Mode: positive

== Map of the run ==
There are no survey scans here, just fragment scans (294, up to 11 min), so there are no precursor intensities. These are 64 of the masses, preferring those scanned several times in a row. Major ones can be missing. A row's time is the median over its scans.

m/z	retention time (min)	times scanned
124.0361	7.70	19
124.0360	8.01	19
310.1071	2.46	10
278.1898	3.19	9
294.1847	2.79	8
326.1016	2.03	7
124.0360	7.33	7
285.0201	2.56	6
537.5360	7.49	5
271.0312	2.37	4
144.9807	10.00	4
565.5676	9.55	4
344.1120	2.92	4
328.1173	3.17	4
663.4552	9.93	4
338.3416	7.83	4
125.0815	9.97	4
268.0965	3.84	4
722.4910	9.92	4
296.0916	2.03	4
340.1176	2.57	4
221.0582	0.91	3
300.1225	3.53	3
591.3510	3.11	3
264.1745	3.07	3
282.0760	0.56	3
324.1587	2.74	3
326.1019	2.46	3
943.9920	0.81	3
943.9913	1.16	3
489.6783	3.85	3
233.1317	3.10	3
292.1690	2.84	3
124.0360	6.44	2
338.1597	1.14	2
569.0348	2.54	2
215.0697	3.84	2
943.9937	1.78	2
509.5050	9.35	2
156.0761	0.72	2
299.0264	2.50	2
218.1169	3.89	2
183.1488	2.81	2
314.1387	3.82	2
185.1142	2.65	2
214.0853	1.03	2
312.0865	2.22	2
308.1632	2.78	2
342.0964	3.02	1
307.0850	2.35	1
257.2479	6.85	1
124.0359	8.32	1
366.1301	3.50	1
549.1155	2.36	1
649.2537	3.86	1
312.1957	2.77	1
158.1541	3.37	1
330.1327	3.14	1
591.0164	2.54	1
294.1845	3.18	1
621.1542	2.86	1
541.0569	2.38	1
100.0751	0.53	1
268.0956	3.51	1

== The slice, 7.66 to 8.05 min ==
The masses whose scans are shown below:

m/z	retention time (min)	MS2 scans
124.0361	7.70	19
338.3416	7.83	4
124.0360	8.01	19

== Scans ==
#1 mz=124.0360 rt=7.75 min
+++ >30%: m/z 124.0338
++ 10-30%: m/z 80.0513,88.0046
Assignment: Tentative composition C4H7NNaO2+. This scan alone may not settle the call.

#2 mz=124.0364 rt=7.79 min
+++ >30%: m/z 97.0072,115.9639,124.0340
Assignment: Tentative composition C4H7NNaO2+. This scan alone may not settle the call.

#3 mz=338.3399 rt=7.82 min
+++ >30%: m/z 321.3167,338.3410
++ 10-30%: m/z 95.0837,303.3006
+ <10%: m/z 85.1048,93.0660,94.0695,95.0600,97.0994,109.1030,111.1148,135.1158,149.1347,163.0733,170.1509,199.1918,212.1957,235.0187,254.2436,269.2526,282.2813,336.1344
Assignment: Likely the lipid FA 22:1 amide (C22H43NO, [M+H]+).

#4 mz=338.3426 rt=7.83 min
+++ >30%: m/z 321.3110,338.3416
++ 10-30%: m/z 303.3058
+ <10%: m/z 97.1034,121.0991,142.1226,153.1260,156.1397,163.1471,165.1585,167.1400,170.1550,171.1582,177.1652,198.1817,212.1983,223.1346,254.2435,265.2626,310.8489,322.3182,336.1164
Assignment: Ion formula C22H44NO+; adduct and structure open.

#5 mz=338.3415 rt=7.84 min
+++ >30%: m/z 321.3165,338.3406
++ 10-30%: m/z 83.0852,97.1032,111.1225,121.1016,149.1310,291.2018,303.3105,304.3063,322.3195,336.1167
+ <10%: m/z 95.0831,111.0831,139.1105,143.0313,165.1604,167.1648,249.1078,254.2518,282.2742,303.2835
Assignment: Likely the lipid FA 22:1 amide (C22H43NO, [M+H]+).

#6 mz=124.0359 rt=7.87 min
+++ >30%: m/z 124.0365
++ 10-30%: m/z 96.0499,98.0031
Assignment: Tentative composition C4H7NNaO2+. This scan alone may not settle the call.

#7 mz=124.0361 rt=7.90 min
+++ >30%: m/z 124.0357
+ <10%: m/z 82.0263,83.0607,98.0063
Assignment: Tentative composition C4H7NNaO2+. This scan alone may not settle the call.

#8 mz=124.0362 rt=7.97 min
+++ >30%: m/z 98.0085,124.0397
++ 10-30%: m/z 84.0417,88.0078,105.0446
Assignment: Tentative composition C4H7NNaO2+. This scan alone may not settle the call.

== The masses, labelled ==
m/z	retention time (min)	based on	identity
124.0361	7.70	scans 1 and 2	tentatively C4H7NNaO2+
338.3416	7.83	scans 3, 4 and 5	likely FA 22:1 amide, C22H43NO [M+H]+, usually a lab contaminant
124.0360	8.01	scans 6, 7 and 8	tentatively C4H7NNaO2+